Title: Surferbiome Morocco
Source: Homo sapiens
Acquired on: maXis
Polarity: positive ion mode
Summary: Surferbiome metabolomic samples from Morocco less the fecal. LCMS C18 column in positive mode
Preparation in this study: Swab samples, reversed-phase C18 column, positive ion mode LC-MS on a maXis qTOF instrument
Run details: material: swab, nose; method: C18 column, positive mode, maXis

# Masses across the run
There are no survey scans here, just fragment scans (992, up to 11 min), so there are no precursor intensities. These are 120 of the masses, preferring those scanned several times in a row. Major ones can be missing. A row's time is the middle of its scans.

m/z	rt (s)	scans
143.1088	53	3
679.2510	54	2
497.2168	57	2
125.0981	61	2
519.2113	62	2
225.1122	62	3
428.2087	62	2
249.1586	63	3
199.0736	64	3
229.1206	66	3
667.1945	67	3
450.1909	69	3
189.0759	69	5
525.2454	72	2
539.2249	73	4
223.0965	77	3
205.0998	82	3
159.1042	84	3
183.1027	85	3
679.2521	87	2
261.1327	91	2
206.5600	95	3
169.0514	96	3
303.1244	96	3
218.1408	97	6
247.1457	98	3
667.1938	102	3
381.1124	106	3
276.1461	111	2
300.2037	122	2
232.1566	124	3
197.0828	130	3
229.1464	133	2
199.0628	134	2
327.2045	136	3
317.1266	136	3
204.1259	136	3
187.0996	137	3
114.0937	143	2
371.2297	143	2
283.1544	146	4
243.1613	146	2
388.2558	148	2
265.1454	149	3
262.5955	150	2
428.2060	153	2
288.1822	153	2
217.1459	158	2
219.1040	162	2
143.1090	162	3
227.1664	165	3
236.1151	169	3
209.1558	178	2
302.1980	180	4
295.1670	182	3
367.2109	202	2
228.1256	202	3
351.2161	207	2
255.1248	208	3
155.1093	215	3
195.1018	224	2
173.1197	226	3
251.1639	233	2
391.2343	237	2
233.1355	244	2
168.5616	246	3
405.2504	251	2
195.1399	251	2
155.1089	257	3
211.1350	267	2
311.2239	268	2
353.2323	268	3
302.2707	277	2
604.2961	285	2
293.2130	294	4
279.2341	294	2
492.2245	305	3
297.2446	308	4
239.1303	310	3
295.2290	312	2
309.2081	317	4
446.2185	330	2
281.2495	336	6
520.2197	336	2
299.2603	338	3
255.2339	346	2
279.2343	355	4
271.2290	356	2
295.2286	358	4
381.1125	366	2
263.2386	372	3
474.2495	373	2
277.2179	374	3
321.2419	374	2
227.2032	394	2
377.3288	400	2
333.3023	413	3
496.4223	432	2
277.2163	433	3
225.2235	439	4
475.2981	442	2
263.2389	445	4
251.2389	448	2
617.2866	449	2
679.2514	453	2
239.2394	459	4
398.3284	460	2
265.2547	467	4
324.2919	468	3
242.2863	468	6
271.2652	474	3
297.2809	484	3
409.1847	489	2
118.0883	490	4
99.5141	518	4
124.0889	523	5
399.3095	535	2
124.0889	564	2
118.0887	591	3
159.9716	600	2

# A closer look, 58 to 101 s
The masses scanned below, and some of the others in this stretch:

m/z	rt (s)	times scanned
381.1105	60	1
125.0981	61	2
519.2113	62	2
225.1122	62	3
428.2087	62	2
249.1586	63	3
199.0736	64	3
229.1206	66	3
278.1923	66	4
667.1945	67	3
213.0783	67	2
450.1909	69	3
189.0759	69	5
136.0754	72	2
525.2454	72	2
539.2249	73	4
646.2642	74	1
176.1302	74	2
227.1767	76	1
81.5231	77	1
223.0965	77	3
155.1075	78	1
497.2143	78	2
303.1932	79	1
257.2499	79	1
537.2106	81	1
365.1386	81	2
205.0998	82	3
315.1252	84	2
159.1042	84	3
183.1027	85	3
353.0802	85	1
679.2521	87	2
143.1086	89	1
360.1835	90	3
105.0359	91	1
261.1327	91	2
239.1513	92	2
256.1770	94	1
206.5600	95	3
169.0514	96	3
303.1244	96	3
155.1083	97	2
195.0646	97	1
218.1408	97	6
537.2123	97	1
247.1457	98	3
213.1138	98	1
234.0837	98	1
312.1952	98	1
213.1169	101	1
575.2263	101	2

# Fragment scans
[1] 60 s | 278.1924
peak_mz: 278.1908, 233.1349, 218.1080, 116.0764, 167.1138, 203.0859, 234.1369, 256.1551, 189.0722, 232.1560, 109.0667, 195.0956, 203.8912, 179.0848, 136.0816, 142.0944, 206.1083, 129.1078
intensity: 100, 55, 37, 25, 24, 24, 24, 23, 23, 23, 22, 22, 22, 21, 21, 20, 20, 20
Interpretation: Losses from the precursor: C2H7N to 233.1349. Tentative composition C20H24N+. A better scan would help confirm this. Some main peaks are unassigned, so the spectrum may be mixed.

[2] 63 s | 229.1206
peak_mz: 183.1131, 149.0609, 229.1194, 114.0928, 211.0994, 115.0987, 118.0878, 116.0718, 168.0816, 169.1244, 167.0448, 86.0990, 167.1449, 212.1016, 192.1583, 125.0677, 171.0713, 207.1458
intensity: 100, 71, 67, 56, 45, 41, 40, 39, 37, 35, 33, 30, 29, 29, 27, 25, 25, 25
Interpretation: Small ions: 118.0878 C5H12NO2+, 116.0718 C5H10NO2+.

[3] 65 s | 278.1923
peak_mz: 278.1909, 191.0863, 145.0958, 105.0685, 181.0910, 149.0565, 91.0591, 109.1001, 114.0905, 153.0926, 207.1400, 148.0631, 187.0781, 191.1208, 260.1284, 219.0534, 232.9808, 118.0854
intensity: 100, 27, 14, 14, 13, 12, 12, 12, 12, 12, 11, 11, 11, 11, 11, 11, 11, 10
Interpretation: Tentative composition C20H24N+. A better scan would help confirm this.

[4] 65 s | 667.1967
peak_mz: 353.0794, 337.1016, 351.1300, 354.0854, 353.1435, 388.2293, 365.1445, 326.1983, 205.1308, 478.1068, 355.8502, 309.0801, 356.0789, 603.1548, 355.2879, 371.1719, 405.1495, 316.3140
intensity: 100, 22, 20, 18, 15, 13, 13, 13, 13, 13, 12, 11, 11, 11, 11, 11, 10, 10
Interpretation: Ranked ion formulas (unconfirmed): C24H35N4O18+ 0.11.

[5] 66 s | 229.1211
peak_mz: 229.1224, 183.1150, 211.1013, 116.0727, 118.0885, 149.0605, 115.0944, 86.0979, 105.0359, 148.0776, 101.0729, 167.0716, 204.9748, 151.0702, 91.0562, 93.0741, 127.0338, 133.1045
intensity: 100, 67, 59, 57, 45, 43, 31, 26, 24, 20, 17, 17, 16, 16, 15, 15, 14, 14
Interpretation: Losses from the precursor: CH2O2 to 183.1150. Small ions: 118.0885 C5H12NO2+, 116.0727 C5H10NO2+, 101.0729 C4H9N2O+, 86.0979 C5H12N+. Commonly read as 86.0979 (leucine or isoleucine immonium), though other structures fit.

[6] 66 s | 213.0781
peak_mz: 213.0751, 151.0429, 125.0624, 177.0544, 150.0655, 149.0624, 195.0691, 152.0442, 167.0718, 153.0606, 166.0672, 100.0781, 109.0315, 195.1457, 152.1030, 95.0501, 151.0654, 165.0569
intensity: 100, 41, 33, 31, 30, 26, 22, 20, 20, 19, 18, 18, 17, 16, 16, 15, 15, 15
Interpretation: Losses from the precursor: H2O to 195.0691, CH2O2 to 167.0718, CH2O2 + H2O to 149.0624. Fragments: 177.0544 C10H9O3+, 167.0718 C9H11O3+, 149.0624 C9H9O2+, 125.0624 C7H9O2+. Tentative composition C10H13O5+. Some main peaks are unassigned, so the spectrum may be mixed.

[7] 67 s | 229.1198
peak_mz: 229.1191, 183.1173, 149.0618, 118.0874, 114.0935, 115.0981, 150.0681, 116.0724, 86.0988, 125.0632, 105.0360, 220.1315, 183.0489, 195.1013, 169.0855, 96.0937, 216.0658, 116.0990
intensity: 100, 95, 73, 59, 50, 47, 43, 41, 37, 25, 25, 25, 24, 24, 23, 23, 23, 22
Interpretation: Tentative composition C10H17N2O4+. This spectrum alone may not be enough to confirm it.

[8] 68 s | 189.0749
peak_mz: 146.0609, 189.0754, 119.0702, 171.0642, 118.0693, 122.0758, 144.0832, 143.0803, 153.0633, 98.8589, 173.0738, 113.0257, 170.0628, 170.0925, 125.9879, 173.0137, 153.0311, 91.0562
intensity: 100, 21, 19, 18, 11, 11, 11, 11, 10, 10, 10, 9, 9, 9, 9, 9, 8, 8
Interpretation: Losses from the precursor: H2O to 171.0642. Small ions: 119.0702 C5H11O3+, 113.0257 C5H5O3+.

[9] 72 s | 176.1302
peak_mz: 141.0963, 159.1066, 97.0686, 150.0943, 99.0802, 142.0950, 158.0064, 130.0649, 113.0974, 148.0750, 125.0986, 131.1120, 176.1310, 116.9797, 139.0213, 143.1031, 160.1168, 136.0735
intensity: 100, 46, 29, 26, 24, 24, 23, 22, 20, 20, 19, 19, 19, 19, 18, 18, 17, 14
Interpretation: Fragments: 113.0974 C7H13O+, 99.0802 C6H11O+. Tentative composition C8H18NO3+.

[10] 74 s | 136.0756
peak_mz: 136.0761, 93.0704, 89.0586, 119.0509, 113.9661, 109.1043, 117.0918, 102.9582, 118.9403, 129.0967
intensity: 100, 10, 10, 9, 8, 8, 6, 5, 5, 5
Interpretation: Losses from the precursor: HNCO to 93.0704. Tentative composition C8H10NO+. A better scan would help confirm this.

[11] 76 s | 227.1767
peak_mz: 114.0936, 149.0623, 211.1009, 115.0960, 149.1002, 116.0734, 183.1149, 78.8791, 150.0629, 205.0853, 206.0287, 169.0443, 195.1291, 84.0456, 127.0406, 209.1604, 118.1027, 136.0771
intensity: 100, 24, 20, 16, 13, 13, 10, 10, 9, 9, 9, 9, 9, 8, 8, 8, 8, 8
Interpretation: Tentative composition C12H23N2O2+. This spectrum alone may not be enough to confirm it.

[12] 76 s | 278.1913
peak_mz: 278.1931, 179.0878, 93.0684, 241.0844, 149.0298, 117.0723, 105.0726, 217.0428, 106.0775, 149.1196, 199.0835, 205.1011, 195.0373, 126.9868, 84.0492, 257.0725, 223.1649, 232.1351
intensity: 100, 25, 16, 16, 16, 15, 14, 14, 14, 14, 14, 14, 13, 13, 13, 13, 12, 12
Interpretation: Fragments: 179.0878 C14H11+, 117.0723 C9H9+. Tentative composition C20H24N+. Some main peaks are unassigned, so the spectrum may be mixed.

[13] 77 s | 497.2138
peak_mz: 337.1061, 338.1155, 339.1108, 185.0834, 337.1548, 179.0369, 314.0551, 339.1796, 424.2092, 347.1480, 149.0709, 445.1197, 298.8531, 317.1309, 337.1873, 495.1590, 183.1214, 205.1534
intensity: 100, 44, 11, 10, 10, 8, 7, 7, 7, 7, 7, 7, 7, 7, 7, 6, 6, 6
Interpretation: Ranked ion formulas (unconfirmed): C27H33N2O5S+ 0.12.

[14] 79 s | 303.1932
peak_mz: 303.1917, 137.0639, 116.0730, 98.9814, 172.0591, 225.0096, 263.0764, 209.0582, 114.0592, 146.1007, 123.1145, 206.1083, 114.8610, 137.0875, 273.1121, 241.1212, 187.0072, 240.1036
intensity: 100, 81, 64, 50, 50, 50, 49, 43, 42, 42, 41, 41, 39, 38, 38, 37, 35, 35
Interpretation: Small ions: 116.0730 C5H10NO2+.

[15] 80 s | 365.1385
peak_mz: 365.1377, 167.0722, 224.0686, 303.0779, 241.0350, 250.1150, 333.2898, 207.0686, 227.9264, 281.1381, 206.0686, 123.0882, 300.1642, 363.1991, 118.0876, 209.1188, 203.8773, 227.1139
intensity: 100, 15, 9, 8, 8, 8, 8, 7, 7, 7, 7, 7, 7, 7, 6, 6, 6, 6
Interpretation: Tentative composition C20H22NaO5+. Another ion of the same compound would help confirm this.

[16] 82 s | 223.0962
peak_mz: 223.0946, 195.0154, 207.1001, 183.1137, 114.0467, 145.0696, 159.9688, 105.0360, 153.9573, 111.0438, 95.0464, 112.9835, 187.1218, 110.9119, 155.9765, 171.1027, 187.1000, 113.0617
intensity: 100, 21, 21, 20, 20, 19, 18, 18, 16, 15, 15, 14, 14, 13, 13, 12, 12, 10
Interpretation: Composition C10H16NaO4+; not identified further. Another ion of the same compound would help confirm this.

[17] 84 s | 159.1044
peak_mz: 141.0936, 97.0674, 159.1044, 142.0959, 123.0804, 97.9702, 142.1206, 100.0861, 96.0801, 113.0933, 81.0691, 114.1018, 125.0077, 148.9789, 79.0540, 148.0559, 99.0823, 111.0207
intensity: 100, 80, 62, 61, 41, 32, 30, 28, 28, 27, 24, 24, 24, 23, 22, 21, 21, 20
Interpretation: Losses from the precursor: H2O to 141.0936, C2H4O2 to 99.0823. Composition C8H15O3+; not identified further. A better scan would help confirm this. Some main peaks are unassigned, so the spectrum may be mixed.

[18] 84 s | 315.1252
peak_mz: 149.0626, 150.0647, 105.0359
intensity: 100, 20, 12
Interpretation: Tentatively Diethylene glycol dibenzoate, O=C(OCCOCCOC(=O)c1ccccc1)c1ccccc1 (C18H18O5, [M+H]+). Another ion of the same compound would help confirm this.

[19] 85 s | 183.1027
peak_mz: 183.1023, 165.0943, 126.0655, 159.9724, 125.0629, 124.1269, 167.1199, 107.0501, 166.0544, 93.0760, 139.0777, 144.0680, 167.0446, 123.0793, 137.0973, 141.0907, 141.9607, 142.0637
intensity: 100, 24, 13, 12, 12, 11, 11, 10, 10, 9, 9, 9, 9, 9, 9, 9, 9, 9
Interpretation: Losses from the precursor: CH2O2 to 137.0973. Assigned ions: 141.0907 C8H13O2+, 139.0777 C8H11O2+, 137.0973 C9H13O+, 107.0501 C7H7O+. Composition C10H15O3+; not identified further. Possibly formed in the source.

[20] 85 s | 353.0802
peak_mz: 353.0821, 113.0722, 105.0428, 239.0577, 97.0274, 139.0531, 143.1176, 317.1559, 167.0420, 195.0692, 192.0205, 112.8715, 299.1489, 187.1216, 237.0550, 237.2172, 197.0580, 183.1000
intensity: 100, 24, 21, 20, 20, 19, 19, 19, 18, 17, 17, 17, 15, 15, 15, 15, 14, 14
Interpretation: Tentative composition C18H18KO5+. Another ion of the same compound would help confirm this. Some main peaks are unassigned, so the spectrum may be mixed.

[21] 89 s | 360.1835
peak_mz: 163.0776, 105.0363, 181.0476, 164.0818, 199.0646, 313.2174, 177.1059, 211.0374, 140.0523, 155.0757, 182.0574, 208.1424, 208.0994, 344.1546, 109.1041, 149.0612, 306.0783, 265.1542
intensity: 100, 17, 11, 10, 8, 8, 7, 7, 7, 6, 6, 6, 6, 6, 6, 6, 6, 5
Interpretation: Fragment formulas: 344.1546 C19H22NO5+, 208.0994 C11H14NO3+, 163.0776 C10H11O2+, 140.0523 C10H6N+. Tentative composition C20H26NO5+.

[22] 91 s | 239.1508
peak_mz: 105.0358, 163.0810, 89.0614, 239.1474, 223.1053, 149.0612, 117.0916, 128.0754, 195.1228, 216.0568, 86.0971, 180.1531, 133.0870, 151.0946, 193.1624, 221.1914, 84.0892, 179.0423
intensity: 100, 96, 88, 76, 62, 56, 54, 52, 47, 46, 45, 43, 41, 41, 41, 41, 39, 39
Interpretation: Small ions: 89.0614 C4H9O2+, 86.0971 C5H12N+. Commonly read as 89.0614 (polyethylene glycol unit), 86.0971 (leucine or isoleucine immonium), though other structures fit.

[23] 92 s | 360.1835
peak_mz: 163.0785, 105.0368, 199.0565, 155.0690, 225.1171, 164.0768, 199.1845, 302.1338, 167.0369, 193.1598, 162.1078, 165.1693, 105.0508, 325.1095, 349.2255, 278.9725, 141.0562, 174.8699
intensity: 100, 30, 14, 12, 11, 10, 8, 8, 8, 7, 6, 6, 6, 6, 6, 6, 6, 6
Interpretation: Tentative composition C20H26NO5+.
Chance of each structure for C20H22O5 [M+NH4]+: Di(propylene glycol) dibenzoate, CC(COCC(C)OC(=O)c1ccccc1)OC(=O)c1ccccc1, p=0.21; 2-(2-benzoyloxypropoxy)propyl benzoate, CC(COC(=O)c1ccccc1)OCC(C)OC(=O)c1ccccc1, p=0.03; other, p=0.76

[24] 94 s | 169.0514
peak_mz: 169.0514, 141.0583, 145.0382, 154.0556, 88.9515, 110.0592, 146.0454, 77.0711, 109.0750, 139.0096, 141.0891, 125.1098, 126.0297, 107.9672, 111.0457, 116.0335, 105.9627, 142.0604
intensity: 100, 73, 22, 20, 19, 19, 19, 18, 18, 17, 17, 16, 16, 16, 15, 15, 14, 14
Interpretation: Tentative composition C8H9O4+. A better scan would help confirm this.

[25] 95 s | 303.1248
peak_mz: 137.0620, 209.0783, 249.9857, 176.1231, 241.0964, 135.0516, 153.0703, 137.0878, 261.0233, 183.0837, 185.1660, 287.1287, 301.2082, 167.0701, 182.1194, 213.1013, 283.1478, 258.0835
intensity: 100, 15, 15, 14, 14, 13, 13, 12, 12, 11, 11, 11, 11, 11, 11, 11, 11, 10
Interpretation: Fragments: 183.0837 C13H11O+, 167.0701 C9H11O3+, 153.0703 C12H9+, 137.0620 C8H9O2+. Tentative composition C17H19O5+. Some main peaks are unassigned, so the spectrum may be mixed.

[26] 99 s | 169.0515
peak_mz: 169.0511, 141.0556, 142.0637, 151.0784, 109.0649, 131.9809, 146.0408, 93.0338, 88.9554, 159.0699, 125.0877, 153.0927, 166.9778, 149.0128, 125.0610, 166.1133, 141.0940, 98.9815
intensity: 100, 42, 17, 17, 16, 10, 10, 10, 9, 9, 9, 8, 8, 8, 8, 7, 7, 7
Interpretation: Losses from the precursor: CO to 141.0556, CO2 to 125.0610. Tentative composition C8H9O4+. A better scan would help confirm this.

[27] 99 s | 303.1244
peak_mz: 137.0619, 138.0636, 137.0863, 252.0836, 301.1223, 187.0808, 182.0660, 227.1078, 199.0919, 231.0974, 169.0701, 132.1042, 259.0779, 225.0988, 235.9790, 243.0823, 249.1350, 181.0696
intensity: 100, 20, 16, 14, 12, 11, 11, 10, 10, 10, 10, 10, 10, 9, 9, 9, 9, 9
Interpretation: Tentative composition C17H19O5+.
Chance of each structure for C17H18O5 [M+H]+: COc1ccc(CCC(=O)c2c(O)cc(C)cc2O)cc1O, p=0.09; 1,3-bis(2-hydroxy-4-methoxyphenyl)propan-1-one, COc1ccc(CCC(=O)c2ccc(OC)cc2O)c(O)c1, p=0.04; other, p=0.87

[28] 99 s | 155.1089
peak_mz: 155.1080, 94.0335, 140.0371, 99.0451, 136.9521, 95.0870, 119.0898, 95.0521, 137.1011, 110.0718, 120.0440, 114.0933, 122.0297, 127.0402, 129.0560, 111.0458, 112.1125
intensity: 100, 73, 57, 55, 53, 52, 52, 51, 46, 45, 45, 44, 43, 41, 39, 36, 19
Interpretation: Losses from the precursor: C4H8 to 99.0451, C2H4O2 to 95.0870. Tentative composition C9H15O2+. A better scan would help confirm this.

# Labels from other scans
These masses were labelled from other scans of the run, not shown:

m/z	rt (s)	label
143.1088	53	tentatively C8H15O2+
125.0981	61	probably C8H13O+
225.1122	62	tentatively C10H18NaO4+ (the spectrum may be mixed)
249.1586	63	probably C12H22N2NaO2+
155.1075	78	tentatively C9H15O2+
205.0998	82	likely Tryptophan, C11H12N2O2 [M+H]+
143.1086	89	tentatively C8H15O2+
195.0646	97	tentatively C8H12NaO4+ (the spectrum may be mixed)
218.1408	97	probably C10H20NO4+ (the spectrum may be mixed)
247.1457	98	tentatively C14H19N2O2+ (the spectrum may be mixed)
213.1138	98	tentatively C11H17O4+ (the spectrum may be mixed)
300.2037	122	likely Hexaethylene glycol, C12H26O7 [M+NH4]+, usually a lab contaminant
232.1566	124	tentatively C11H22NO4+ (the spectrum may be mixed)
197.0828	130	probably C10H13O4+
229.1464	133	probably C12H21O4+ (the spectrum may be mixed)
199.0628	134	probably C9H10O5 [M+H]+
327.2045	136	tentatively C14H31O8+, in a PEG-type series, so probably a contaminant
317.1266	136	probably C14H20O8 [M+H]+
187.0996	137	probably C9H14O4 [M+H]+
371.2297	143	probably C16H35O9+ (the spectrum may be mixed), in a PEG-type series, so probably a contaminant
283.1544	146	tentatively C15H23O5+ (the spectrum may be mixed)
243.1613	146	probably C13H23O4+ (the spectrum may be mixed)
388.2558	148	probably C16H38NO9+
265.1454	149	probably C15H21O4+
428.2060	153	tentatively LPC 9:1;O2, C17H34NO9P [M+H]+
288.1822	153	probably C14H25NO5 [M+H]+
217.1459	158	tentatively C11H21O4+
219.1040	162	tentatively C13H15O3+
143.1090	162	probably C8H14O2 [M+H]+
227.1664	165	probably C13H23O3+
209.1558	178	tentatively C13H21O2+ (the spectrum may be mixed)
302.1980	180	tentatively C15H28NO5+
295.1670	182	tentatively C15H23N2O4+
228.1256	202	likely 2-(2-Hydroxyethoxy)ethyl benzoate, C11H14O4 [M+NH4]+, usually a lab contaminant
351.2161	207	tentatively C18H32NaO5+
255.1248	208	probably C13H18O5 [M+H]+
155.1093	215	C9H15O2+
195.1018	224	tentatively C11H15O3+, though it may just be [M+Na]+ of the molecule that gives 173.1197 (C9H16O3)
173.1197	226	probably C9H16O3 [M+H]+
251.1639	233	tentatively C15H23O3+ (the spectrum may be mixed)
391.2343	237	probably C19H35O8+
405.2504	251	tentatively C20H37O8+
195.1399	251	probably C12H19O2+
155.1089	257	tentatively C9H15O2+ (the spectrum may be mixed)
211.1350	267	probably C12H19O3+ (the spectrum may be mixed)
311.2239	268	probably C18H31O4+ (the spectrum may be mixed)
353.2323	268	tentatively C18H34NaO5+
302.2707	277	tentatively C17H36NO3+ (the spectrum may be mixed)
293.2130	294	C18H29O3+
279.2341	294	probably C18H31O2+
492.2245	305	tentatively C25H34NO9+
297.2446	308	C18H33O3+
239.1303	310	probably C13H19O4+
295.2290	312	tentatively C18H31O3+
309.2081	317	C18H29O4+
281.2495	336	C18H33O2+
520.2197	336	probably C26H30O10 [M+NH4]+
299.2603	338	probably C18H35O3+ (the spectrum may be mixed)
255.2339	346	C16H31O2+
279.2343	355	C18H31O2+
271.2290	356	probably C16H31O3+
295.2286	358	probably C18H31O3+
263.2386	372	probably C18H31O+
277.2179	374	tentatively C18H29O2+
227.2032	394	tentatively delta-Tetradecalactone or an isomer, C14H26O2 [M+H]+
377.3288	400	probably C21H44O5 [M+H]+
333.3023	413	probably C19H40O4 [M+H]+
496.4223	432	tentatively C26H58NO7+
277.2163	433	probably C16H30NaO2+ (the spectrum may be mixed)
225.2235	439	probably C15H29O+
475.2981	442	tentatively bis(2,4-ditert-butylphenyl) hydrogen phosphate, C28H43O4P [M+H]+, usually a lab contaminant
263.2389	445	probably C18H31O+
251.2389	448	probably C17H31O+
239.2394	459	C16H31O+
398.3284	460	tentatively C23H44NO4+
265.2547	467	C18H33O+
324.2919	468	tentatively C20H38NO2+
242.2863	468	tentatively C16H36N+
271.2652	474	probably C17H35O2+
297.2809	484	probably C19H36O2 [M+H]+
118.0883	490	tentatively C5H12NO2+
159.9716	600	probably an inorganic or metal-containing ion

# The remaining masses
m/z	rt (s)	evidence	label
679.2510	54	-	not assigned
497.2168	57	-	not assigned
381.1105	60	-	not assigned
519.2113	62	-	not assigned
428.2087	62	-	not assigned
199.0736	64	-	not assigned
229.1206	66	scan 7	tentatively C10H17N2O4+
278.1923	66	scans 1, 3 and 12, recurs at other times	tentatively C20H24N+ (the spectrum may be mixed) (perhaps background, or a peak's tail)
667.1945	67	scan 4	not assigned
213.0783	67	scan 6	tentatively C10H13O5+ (the spectrum may be mixed)
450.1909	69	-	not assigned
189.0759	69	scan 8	not assigned
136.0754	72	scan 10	tentatively C8H10NO+
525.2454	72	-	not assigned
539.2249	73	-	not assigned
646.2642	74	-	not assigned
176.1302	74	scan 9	tentatively C8H18NO3+
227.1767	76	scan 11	tentatively C12H23N2O2+
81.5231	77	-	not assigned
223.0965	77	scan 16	probably C10H16NaO4+
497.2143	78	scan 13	not assigned
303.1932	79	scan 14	not assigned
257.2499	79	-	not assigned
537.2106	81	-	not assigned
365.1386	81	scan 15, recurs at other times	tentatively C20H22NaO5+ (perhaps background, or a peak's tail)
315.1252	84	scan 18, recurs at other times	tentatively Diethylene glycol dibenzoate, C18H18O5 [M+H]+, usually a lab contaminant (perhaps background, or a peak's tail)
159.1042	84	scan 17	probably C8H15O3+ (the spectrum may be mixed)
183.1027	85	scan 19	probably C10H15O3+
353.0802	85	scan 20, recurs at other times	tentatively C18H18KO5+ (the spectrum may be mixed) (perhaps background, or a peak's tail)
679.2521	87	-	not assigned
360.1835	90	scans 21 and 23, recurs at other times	tentatively C20H26NO5+ (perhaps background, or a peak's tail)
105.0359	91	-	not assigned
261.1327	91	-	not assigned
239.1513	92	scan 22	not assigned
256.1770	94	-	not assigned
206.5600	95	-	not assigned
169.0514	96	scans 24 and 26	tentatively C8H9O4+
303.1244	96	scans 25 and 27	tentatively C17H19O5+ (the spectrum may be mixed)
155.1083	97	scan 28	tentatively C9H15O2+
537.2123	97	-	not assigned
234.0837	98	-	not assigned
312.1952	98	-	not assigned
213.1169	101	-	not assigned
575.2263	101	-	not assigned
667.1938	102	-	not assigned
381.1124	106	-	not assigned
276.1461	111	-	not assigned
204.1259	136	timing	probably [M+NH4]+ of the molecule that gives 187.0996 (C9H14O4)
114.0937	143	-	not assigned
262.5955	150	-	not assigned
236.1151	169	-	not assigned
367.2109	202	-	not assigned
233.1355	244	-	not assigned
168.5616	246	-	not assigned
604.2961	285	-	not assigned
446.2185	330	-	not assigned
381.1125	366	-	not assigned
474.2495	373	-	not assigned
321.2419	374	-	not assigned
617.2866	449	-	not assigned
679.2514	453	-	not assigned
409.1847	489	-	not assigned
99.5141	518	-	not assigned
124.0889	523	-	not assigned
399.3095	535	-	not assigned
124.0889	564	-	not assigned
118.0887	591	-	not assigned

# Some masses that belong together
- At 137 s, 2 masses probably come from one molecule, C9H14O4: 187.0996 [M+H]+ and 204.1259 [M+NH4]+.